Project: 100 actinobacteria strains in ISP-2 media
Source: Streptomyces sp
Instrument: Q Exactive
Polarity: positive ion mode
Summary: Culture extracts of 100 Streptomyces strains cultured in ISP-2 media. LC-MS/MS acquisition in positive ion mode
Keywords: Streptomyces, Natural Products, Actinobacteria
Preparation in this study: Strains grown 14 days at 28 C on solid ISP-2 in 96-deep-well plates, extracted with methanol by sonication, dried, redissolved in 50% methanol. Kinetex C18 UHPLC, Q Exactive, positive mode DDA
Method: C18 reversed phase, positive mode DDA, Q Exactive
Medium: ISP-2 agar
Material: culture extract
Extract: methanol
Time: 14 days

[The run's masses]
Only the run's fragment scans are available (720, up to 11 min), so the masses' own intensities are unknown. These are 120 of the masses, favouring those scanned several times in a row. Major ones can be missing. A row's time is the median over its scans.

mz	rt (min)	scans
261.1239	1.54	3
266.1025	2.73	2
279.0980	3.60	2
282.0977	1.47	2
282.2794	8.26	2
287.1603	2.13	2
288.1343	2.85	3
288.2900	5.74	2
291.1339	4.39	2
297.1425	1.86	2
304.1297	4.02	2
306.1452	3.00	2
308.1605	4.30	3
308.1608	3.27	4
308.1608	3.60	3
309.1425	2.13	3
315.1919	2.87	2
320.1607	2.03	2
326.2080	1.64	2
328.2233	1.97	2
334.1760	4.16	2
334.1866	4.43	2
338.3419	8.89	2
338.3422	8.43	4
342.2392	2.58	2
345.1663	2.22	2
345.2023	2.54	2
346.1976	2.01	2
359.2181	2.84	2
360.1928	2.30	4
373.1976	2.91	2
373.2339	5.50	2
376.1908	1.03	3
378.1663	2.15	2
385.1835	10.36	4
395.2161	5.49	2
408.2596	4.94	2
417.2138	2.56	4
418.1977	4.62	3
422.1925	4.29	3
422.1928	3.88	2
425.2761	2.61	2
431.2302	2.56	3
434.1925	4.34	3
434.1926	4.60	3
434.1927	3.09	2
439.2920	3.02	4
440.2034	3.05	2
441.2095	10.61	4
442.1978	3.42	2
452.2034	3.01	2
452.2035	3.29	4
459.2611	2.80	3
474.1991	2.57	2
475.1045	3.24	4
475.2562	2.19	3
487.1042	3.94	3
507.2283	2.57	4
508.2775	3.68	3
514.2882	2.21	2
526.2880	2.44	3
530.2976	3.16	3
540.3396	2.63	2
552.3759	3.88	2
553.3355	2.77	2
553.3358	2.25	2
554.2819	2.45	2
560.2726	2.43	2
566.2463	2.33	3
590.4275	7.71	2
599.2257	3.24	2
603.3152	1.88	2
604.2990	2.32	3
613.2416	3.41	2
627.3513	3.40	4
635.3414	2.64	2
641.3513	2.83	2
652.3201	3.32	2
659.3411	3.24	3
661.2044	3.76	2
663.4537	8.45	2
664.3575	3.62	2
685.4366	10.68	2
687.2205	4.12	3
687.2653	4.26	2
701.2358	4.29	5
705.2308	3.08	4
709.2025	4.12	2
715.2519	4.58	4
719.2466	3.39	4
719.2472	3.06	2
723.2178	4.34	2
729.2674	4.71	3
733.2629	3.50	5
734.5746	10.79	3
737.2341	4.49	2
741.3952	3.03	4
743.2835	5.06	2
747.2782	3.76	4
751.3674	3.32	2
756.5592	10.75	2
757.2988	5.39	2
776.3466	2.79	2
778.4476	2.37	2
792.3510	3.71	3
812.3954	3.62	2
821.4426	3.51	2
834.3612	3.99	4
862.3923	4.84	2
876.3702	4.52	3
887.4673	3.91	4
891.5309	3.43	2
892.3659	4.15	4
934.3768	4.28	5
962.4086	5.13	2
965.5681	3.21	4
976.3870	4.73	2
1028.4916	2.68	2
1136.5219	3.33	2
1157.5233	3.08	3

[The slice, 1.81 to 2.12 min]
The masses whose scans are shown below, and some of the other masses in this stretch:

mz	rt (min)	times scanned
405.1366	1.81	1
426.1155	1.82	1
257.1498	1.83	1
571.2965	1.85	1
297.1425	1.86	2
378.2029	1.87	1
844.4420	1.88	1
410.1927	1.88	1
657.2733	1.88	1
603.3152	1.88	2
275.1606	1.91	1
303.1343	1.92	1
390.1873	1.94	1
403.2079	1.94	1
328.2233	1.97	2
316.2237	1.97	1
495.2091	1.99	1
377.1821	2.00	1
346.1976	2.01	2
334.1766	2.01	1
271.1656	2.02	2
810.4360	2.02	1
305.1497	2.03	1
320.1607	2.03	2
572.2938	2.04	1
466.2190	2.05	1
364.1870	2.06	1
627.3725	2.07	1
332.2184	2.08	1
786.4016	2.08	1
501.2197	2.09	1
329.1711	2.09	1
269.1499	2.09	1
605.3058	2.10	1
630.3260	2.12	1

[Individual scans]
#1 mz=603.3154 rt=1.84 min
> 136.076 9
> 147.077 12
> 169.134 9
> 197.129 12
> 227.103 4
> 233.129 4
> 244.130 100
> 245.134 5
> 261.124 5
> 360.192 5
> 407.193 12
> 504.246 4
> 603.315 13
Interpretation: [M+H]+ of C29H42N6O8; probably CC(C)C(N)C(=O)N1CCCC1C(=O)NC(Cc1ccc(O)cc1)C(=O)N1CCCC1C(=O)NC(CCC(N)=O)C(=O)O or a near isomer. Likely class: Polypeptides.
Peak assignments:
- 603.315: precursor
- 504.246: C24H34N5O7+ (C5H9NO lost)
- 407.193: C19H27N4O6+
- 360.192: C19H26N3O4+
- 261.124: C14H17N2O3+
- 244.130: C10H18N3O4+
- 233.129: C13H17N2O2+
- 197.129: C10H17N2O2+
- 169.134: C9H17N2O+
- 147.077: C5H11N2O3+
- 136.076: C8H10NO+

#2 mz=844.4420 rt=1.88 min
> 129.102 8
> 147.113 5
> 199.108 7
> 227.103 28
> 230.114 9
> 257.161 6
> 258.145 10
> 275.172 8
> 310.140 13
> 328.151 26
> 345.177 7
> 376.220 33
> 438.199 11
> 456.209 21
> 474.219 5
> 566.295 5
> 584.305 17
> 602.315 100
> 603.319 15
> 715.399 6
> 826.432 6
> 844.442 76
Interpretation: Best ion formula, uncertain: C36H62N9O14+.
Peak assignments:
- 844.442: precursor
- 826.432: C36H60N9O13+ (H2O lost)
- 715.399: C31H55N8O11+
- 257.161: C11H21N4O3+
- 199.108: C9H15N2O3+
- 147.113: C6H15N2O2+
- 129.102: C6H13N2O+

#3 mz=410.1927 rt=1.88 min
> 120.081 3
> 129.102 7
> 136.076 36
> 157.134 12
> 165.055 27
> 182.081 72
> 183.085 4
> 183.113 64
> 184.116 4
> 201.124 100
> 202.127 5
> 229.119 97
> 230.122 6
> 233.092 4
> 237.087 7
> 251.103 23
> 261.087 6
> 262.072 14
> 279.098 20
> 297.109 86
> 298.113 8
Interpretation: Tentatively Ile-Asp-Tyr, CCC(C)C(N)C(=O)NC(CC(=O)O)C(=O)NC(Cc1ccc(O)cc1)C(=O)O or a related isomer (C19H27N3O7, [M+H]+). Likely class: Polypeptides.
Peak assignments:
- 297.109: C13H17N2O6+
- 279.098: C13H15N2O5+
- 262.072: C13H12NO5+
- 261.087: C13H13N2O4+
- 251.103: C12H15N2O4+
- 237.087: C11H13N2O4+
- 229.119: C10H17N2O4+
- 201.124: C9H17N2O3+
- 183.113: C9H15N2O2+
- 182.081: C9H12NO3+
- 165.055: C9H9O3+
- 157.134: C8H17N2O+
- 136.076: C8H10NO+
- 129.102: C6H13N2O+

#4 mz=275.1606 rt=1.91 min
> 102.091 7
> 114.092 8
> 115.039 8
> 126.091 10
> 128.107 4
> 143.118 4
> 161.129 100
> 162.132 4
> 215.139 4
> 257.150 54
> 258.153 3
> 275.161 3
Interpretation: Best ion formula, uncertain: C12H23N2O5+.
Peak assignments:
- 275.161: precursor
- 257.150: C12H21N2O4+ (H2O lost)
- 215.139: C10H19N2O3+ (C2H4O2 lost)
- 161.129: C7H17N2O2+
- 128.107: C7H14NO+
- 126.091: C7H12NO+
- 115.039: C5H7O3+
- 114.092: C6H12NO+
- 102.091: C5H12NO+

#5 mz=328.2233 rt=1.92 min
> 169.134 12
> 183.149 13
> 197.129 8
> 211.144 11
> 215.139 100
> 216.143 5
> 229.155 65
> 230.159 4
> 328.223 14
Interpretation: Ion C16H30N3O4+, likely [M+H]+ of C16H29N3O4; structure open.
Chance of each structure for C16H29N3O4 [M+H]+:
- Ile-Pro-Val, CCC(C)C(N)C(=O)N1CCCC1C(=O)NC(C(=O)O)C(C)C, p=28%
- Leu-Pro-Val, CC(C)CC(N)C(=O)N1CCCC1C(=O)NC(C(=O)O)C(C)C, p=14%
- Diprotin B, CC(C)CC(NC(=O)C1CCCN1C(=O)C(N)C(C)C)C(=O)O, p=8%
- CCC(C)C(NC(=O)C1CCCN1C(=O)C(N)C(C)C)C(=O)O, p=6%
- none of these, p=44%
Peak assignments:
- 328.223: precursor
- 229.155: C11H21N2O3+ (C5H9NO lost)
- 215.139: C10H19N2O3+
- 211.144: C11H19N2O2+
- 197.129: C10H17N2O2+
- 183.149: C10H19N2O+
- 169.134: C9H17N2O+

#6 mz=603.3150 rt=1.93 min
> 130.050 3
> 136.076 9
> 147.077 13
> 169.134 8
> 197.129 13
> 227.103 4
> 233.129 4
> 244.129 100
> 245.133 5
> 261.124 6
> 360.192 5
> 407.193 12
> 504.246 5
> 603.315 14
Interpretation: [M+H]+ of C29H42N6O8; probably CC(C)C(N)C(=O)N1CCCC1C(=O)NC(Cc1ccc(O)cc1)C(=O)N1CCCC1C(=O)NC(CCC(N)=O)C(=O)O or a near isomer. Likely class: Polypeptides.
Peak assignments:
- 603.315: precursor
- 504.246: C24H34N5O7+ (C5H9NO lost)
- 407.193: C19H27N4O6+
- 360.192: C19H26N3O4+
- 261.124: C14H17N2O3+
- 244.129: C10H18N3O4+
- 233.129: C13H17N2O2+
- 197.129: C10H17N2O2+
- 169.134: C9H17N2O+
- 147.077: C5H11N2O3+
- 136.076: C8H10NO+

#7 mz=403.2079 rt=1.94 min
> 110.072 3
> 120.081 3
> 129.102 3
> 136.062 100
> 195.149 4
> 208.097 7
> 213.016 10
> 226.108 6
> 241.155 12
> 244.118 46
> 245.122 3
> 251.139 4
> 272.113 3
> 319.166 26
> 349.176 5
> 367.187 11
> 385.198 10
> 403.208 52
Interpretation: Best ion formula, uncertain: C18H31N2O8+. A better scan would help confirm this.

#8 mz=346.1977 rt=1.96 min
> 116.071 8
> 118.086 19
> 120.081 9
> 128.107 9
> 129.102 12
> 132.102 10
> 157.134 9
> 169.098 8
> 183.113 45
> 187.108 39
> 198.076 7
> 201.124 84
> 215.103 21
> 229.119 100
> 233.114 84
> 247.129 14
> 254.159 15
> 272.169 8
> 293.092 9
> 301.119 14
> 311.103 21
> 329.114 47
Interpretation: Ion C15H28N3O6+, likely [M+H]+ of C15H27N3O6; structure open.
Peak assignments:
- 254.159: C10H24NO6+ (C5H4N2 lost)
- 247.129: C10H19N2O5+ (C5H9NO lost)
- 233.114: C9H17N2O5+
- 229.119: C10H17N2O4+
- 215.103: C9H15N2O4+
- 201.124: C9H17N2O3+
- 198.076: C9H12NO4+
- 187.108: C8H15N2O3+
- 183.113: C9H15N2O2+
- 169.098: C8H13N2O2+
- 157.134: C8H17N2O+
- 132.102: C6H14NO2+
- 129.102: C6H13N2O+
- 128.107: C7H14NO+
- 120.081: C8H10N+
- 118.086: C5H12NO2+
- 116.071: C5H10NO2+

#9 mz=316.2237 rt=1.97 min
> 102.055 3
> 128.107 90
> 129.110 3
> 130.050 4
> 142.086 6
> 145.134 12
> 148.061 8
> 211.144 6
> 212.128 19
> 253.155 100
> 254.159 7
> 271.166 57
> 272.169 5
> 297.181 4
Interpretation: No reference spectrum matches. Ranked ion formulas (unconfirmed): C15H30N3O4+ 0.62. The first would be C15H29N3O4 as [M+H]+. Under C15H30N3O4+: assigned ions: 271.166 C13H23N2O4+, 253.155 C13H21N2O3+, 212.128 C11H18NO3+, 211.144 C11H19N2O2+, 148.061 C5H10NO4+, 145.134 C7H17N2O+, 142.086 C7H12NO2+, 128.107 C7H14NO+. Neutral losses: C2H7N to 271.166.

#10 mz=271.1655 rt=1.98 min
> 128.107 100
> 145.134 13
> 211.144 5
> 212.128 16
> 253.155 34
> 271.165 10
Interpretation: Best ion formula, uncertain: C13H23N2O4+. Another ion of the same compound would help confirm this.
Peak assignments:
- 271.165: precursor
- 253.155: C13H21N2O3+ (H2O lost)
- 212.128: C11H18NO3+ (C2H5NO lost)
- 211.144: C11H19N2O2+ (C2H4O2 lost)
- 145.134: C7H17N2O+
- 128.107: C7H14NO+

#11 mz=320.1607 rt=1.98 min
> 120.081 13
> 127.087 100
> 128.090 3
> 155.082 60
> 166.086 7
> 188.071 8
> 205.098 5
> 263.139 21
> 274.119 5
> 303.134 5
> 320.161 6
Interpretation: [M+H]+ of C16H21N3O4; probably Gly-Pro-Phe, NCC(=O)N1CCCC1C(=O)NC(Cc1ccccc1)C(=O)O or a near isomer. Likely class: Polypeptides.
Peak assignments:
- 320.161: precursor
- 303.134: C16H19N2O4+ (NH3 lost)
- 274.119: C14H16N3O3+ (C2H6O lost)
- 263.139: C14H19N2O3+ (C2H3NO lost)
- 205.098: C11H13N2O2+
- 188.071: C11H10NO2+
- 166.086: C9H12NO2+
- 155.082: C7H11N2O2+
- 127.087: C6H11N2O+
- 120.081: C8H10N+

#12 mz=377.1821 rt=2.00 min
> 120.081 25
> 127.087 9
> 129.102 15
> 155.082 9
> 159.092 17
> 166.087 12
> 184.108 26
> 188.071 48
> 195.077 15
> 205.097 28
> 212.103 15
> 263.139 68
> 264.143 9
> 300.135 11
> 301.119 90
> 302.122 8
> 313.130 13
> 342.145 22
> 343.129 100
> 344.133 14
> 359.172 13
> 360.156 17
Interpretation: The ion is C18H25N4O5+.
Peak assignments:
- 360.156: C18H22N3O5+ (NH3 lost)
- 359.172: C18H23N4O4+ (H2O lost)
- 342.145: C18H20N3O4+ (H2O + NH3 lost)
- 313.130: C16H17N4O3+
- 301.119: C16H17N2O4+ (C2H8N2O lost)
- 300.135: C16H18N3O3+ (C2H7NO2 lost)
- 263.139: C14H19N2O3+
- 212.103: C9H14N3O3+
- 205.097: C11H13N2O2+
- 195.077: C9H11N2O3+
- 188.071: C11H10NO2+
- 184.108: C8H14N3O2+
- 166.087: C9H12NO2+
- 159.092: C10H11N2+
- 155.082: C7H11N2O2+
- 129.102: C6H13N2O+
- 127.087: C6H11N2O+
- 120.081: C8H10N+

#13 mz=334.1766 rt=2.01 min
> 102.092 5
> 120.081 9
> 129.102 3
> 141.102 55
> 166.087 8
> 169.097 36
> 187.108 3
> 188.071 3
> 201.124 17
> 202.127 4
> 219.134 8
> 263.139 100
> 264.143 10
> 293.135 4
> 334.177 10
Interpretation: [M+H]+ of C17H23N3O4; probably Ala-Pro-Phe, CC(N)C(=O)N1CCCC1C(=O)NC(Cc1ccccc1)C(=O)O or a near isomer. Likely class: Polypeptides.
Peak assignments:
- 334.177: precursor
- 263.139: C14H19N2O3+ (C3H5NO lost)
- 219.134: C9H19N2O4+
- 201.124: C9H17N2O3+
- 169.097: C8H13N2O2+
- 166.087: C9H12NO2+
- 141.102: C7H13N2O+
- 120.081: C8H10N+
- 102.092: C5H12NO+

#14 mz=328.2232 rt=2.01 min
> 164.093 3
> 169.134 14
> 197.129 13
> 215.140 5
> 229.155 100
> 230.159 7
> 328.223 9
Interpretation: Ion C16H30N3O4+, likely [M+H]+ of C16H29N3O4; structure open. Likely class: Carboxylic acids and derivatives.
Chance of each structure for C16H29N3O4 [M+H]+:
- Diprotin B, CC(C)CC(NC(=O)C1CCCN1C(=O)C(N)C(C)C)C(=O)O, p=50%
- CCC(C)C(NC(=O)C1CCCN1C(=O)C(N)C(C)C)C(=O)O, p=31%
- none of these, p=19%
Peak assignments:
- 328.223: precursor
- 229.155: C11H21N2O3+ (C5H9NO lost)
- 215.140: C10H19N2O3+
- 197.129: C10H17N2O2+
- 169.134: C9H17N2O+

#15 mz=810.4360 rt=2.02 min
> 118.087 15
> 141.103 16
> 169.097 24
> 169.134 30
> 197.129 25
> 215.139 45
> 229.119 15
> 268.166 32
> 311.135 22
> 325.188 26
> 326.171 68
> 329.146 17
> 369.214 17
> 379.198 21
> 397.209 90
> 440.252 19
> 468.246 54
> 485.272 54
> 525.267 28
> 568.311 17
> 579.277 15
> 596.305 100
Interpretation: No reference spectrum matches. No confident formula. Small ions: 169.134 C9H17N2O+, 141.103 C7H13N2O+, 118.087 C5H12NO2+.

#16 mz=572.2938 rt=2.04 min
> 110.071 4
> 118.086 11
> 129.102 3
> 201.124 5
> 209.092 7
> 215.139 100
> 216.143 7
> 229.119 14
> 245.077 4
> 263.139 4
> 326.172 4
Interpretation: Ion C25H42N5O10+, likely [M+H]+ of C25H41N5O10; structure open.
Peak assignments:
- 326.172: C15H24N3O5+
- 245.077: C9H13N2O6+
- 229.119: C10H17N2O4+
- 215.139: C10H19N2O3+
- 209.092: C10H13N2O3+
- 201.124: C9H17N2O3+
- 118.086: C5H12NO2+

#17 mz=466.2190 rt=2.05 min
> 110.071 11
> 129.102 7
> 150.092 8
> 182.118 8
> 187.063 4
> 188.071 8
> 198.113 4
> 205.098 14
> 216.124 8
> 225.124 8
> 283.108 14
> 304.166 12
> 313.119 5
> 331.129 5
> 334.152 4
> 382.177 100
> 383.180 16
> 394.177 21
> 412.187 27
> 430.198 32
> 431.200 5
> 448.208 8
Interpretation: Ion C22H32N3O8+, likely [M+H]+ of C22H31N3O8; structure open.
Peak assignments:
- 448.208: C22H30N3O7+ (H2O lost)
- 430.198: C22H28N3O6+ (2 H2O lost)
- 412.187: C22H26N3O5+ (3 H2O lost)
- 394.177: C22H24N3O4+
- 382.177: C21H24N3O4+
- 331.129: C17H19N2O5+
- 304.166: C16H22N3O3+
- 225.124: C11H17N2O3+
- 216.124: C10H18NO4+
- 205.098: C11H13N2O2+
- 188.071: C11H10NO2+
- 182.118: C10H16NO2+
- 150.092: C9H12NO+
- 129.102: C6H13N2O+
- 110.071: C5H8N3+

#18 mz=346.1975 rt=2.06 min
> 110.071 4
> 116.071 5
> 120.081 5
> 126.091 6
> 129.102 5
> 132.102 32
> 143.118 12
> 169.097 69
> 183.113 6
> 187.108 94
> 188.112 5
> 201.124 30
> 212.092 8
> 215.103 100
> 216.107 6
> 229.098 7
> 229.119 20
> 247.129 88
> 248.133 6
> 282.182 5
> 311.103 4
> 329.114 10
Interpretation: Tentatively Ile-Asp-Val, CCC(C)C(N)C(=O)NC(CC(=O)O)C(=O)NC(C(=O)O)C(C)C or a related isomer (C15H27N3O6, [M+H]+). Likely class: Polypeptides.
Peak assignments:
- 282.182: C14H24N3O3+ (CH2O2 + H2O lost)
- 247.129: C10H19N2O5+ (C5H9NO lost)
- 229.119: C10H17N2O4+
- 229.098: C13H13N2O2+
- 215.103: C9H15N2O4+
- 212.092: C10H14NO4+
- 201.124: C9H17N2O3+
- 187.108: C8H15N2O3+
- 183.113: C9H15N2O2+
- 169.097: C8H13N2O2+
- 143.118: C7H15N2O+
- 132.102: C6H14NO2+
- 129.102: C6H13N2O+
- 126.091: C7H12NO+
- 120.081: C8H10N+
- 116.071: C5H10NO2+

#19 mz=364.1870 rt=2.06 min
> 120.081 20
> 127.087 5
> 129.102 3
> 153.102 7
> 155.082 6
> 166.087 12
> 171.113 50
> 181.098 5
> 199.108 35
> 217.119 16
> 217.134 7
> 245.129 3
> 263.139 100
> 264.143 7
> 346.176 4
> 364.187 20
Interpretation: [M+H]+ of C18H25N3O5; probably Thr-Pro-Phe, CC(O)C(N)C(=O)N1CCCC1C(=O)NC(Cc1ccccc1)C(=O)O or a near isomer. Likely class: Polypeptides.
Peak assignments:
- 364.187: precursor
- 263.139: C14H19N2O3+
- 217.134: C13H17N2O+
- 217.119: C9H17N2O4+
- 199.108: C9H15N2O3+
- 181.098: C9H13N2O2+
- 171.113: C8H15N2O2+
- 166.087: C9H12NO2+
- 155.082: C7H11N2O2+
- 153.102: C8H13N2O+
- 127.087: C6H11N2O+
- 120.081: C8H10N+

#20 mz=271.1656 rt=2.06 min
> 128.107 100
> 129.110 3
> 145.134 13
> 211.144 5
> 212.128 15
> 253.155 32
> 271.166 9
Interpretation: Best ion formula, uncertain: C13H23N2O4+. Another ion of the same compound would help confirm this.
Peak assignments:
- 271.166: precursor
- 253.155: C13H21N2O3+ (H2O lost)
- 212.128: C11H18NO3+ (C2H5NO lost)
- 211.144: C11H19N2O2+ (C2H4O2 lost)
- 145.134: C7H17N2O+
- 128.107: C7H14NO+

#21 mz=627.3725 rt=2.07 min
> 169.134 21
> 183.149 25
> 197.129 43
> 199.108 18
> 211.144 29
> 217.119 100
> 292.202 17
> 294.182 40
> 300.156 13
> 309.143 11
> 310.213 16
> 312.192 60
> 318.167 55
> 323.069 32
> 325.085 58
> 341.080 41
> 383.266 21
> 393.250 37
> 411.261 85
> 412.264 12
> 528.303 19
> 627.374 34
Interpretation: Tentatively CCC(C)C(NC(=O)C1CCCN1C(=O)C(N)C(C)C)C(=O)NC(C(=O)N1CCCC1C(=O)NC(C(=O)O)C(C)O)C(C)O or a related isomer (C29H50N6O9, [M+H]+). Likely class: Polypeptides.
Chance of each structure for C29H50N6O9 [M+H]+:
- CCC(C)C(NC(=O)C1CCCN1C(=O)C(N)C(C)C)C(=O)NC(C(=O)N1CCCC1C(=O)NC(C(=O)O)C(C)O)C(C)O, p=38%
- CC(C)CC(NC(=O)C1CCCN1C(=O)C(N)C(C)C)C(=O)NC(C(=O)N1CCCC1C(=O)NC(C(=O)O)C(C)O)C(C)O (in silico), p=4%
- none of these, p=58%
Peak assignments:
- 627.374: precursor
- 528.303: C24H42N5O8+ (C5H9NO lost)
- 341.080: C22H13O4+
- 318.167: C13H24N3O6+
- 312.192: C15H26N3O4+
- 310.213: C16H28N3O3+
- 300.156: C13H22N3O5+
- 294.182: C15H24N3O3+
- 292.202: C16H26N3O2+
- 211.144: C11H19N2O2+
- 199.108: C9H15N2O3+
- 197.129: C10H17N2O2+
- 183.149: C10H19N2O+
- 169.134: C9H17N2O+

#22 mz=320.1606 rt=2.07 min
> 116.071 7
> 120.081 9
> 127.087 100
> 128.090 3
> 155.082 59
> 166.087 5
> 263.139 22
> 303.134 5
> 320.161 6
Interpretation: The ion is C16H22N3O4+. Likely class: Polypeptides.
Peak assignments:
- 320.161: precursor
- 303.134: C16H19N2O4+ (NH3 lost)
- 263.139: C14H19N2O3+ (C2H3NO lost)
- 166.087: C9H12NO2+
- 155.082: C7H11N2O2+
- 127.087: C6H11N2O+
- 120.081: C8H10N+
- 116.071: C5H10NO2+

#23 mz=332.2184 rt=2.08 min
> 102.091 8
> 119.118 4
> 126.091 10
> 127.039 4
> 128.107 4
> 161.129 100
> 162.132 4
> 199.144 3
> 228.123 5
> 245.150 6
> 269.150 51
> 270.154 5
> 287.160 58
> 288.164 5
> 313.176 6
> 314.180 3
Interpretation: Best ion formula, uncertain: C15H30N3O5+.
Chance of each structure for C15H29N3O5 [M+H]+:
- CCCCC(CN(O)C=O)C(=O)NC(C(=O)N(C)C)C(C)CO, p=13%
- none of these, p=87%
Peak assignments:
- 287.160: C13H23N2O5+ (C2H7N lost)
- 269.150: C13H21N2O4+
- 245.150: C11H21N2O4+ (C4H9NO lost)
- 228.123: C11H18NO4+
- 161.129: C7H17N2O2+
- 127.039: C6H7O3+
- 126.091: C7H12NO+
- 102.091: C5H12NO+

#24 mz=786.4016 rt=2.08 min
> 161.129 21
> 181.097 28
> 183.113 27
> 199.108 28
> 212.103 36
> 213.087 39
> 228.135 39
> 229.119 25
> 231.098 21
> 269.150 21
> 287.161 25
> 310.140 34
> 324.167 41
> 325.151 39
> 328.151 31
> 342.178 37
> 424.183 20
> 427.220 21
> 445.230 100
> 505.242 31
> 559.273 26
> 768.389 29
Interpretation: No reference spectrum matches. No confident formula. Neutral losses: H2O to 768.389. Small ions: 161.129 C7H17N2O2+.

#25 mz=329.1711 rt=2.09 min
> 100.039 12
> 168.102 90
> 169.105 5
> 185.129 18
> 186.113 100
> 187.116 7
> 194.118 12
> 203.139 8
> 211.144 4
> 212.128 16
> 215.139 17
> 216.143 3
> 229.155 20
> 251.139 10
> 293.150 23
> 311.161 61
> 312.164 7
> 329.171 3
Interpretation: Best ion formula, uncertain: C15H25N2O6+.
Peak assignments:
- 329.171: precursor
- 311.161: C15H23N2O5+ (H2O lost)
- 293.150: C15H21N2O4+ (2 H2O lost)
- 251.139: C13H19N2O3+ (C2H6O3 lost)
- 229.155: C11H21N2O3+
- 215.139: C10H19N2O3+
- 212.128: C11H18NO3+
- 203.139: C9H19N2O3+
- 194.118: C11H16NO2+
- 186.113: C9H16NO3+
- 185.129: C9H17N2O2+
- 168.102: C9H14NO2+
- 100.039: C4H6NO2+

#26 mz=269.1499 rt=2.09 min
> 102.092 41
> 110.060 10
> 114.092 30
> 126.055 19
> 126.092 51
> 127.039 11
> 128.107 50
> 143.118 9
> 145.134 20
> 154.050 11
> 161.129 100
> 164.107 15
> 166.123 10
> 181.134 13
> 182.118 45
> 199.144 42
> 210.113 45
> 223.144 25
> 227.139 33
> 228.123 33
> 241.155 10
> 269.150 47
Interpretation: Best ion formula, uncertain: C13H21N2O4+.
Peak assignments:
- 269.150: precursor
- 241.155: C12H21N2O3+ (CO lost)
- 228.123: C11H18NO4+ (C2H3N lost)
- 227.139: C11H19N2O3+ (C2H2O lost)
- 223.144: C12H19N2O2+ (CH2O2 lost)
- 210.113: C11H16NO3+ (C2H5NO lost)
- 199.144: C10H19N2O2+ (C3H2O2 lost)
- 182.118: C10H16NO2+ (C3H5NO2 lost)
- 181.134: C10H17N2O+ (C3H4O3 lost)
- 166.123: C10H16NO+
- 164.107: C10H14NO+
- 161.129: C7H17N2O2+
- 154.050: C7H8NO3+
- 145.134: C7H17N2O+
- 143.118: C7H15N2O+
- 128.107: C7H14NO+
- 127.039: C6H7O3+
- 126.092: C7H12NO+
- 126.055: C6H8NO2+
- 114.092: C6H12NO+
- 110.060: C6H8NO+
- 102.092: C5H12NO+

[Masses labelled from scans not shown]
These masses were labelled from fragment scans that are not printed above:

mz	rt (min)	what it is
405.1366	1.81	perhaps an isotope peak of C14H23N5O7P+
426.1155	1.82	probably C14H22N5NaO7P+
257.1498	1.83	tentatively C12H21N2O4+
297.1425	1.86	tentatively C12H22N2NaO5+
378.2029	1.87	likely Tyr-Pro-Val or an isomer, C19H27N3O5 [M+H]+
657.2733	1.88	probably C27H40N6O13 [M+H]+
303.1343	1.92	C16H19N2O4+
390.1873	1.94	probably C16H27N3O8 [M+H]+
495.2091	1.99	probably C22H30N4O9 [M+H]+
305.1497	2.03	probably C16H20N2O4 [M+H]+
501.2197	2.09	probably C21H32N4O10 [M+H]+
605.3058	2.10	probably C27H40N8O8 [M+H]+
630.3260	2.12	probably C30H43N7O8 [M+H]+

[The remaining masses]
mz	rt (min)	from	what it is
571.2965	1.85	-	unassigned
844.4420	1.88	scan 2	tentatively C36H62N9O14+
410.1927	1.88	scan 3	tentatively Ile-Asp-Tyr or an isomer, C19H27N3O7 [M+H]+
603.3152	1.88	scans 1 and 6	likely CC(C)C(N)C(=O)N1CCCC1C(=O)NC(Cc1ccc(O)cc1)C(=O)N1CCCC1C(=O)NC(CCC(N)=O)C(=O)O or an isomer, C29H42N6O8 [M+H]+
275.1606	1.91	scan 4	tentatively C12H23N2O5+
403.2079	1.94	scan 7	tentatively C18H31N2O8+
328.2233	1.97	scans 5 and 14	probably C16H29N3O4 [M+H]+
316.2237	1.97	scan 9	unassigned
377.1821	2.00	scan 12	C18H25N4O5+
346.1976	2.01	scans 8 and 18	tentatively Ile-Asp-Val or an isomer, C15H27N3O6 [M+H]+
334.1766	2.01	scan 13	likely Ala-Pro-Phe or an isomer, C17H23N3O4 [M+H]+
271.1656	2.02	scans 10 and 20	tentatively C13H23N2O4+
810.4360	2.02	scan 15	unassigned
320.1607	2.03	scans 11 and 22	likely Gly-Pro-Phe or an isomer, C16H21N3O4 [M+H]+
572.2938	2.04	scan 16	probably C25H41N5O10 [M+H]+
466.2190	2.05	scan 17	probably C22H31N3O8 [M+H]+
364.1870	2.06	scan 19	likely Thr-Pro-Phe or an isomer, C18H25N3O5 [M+H]+
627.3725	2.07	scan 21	tentatively CCC(C)C(NC(=O)C1CCCN1C(=O)C(N)C(C)C)C(=O)NC(C(=O)N1CCCC1C(=O)NC(C(=O)O)C(C)O)C(C)O or an isomer, C29H50N6O9 [M+H]+
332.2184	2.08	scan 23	tentatively C15H30N3O5+
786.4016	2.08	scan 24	unassigned
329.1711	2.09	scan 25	tentatively C15H25N2O6+
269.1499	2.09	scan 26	tentatively C13H21N2O4+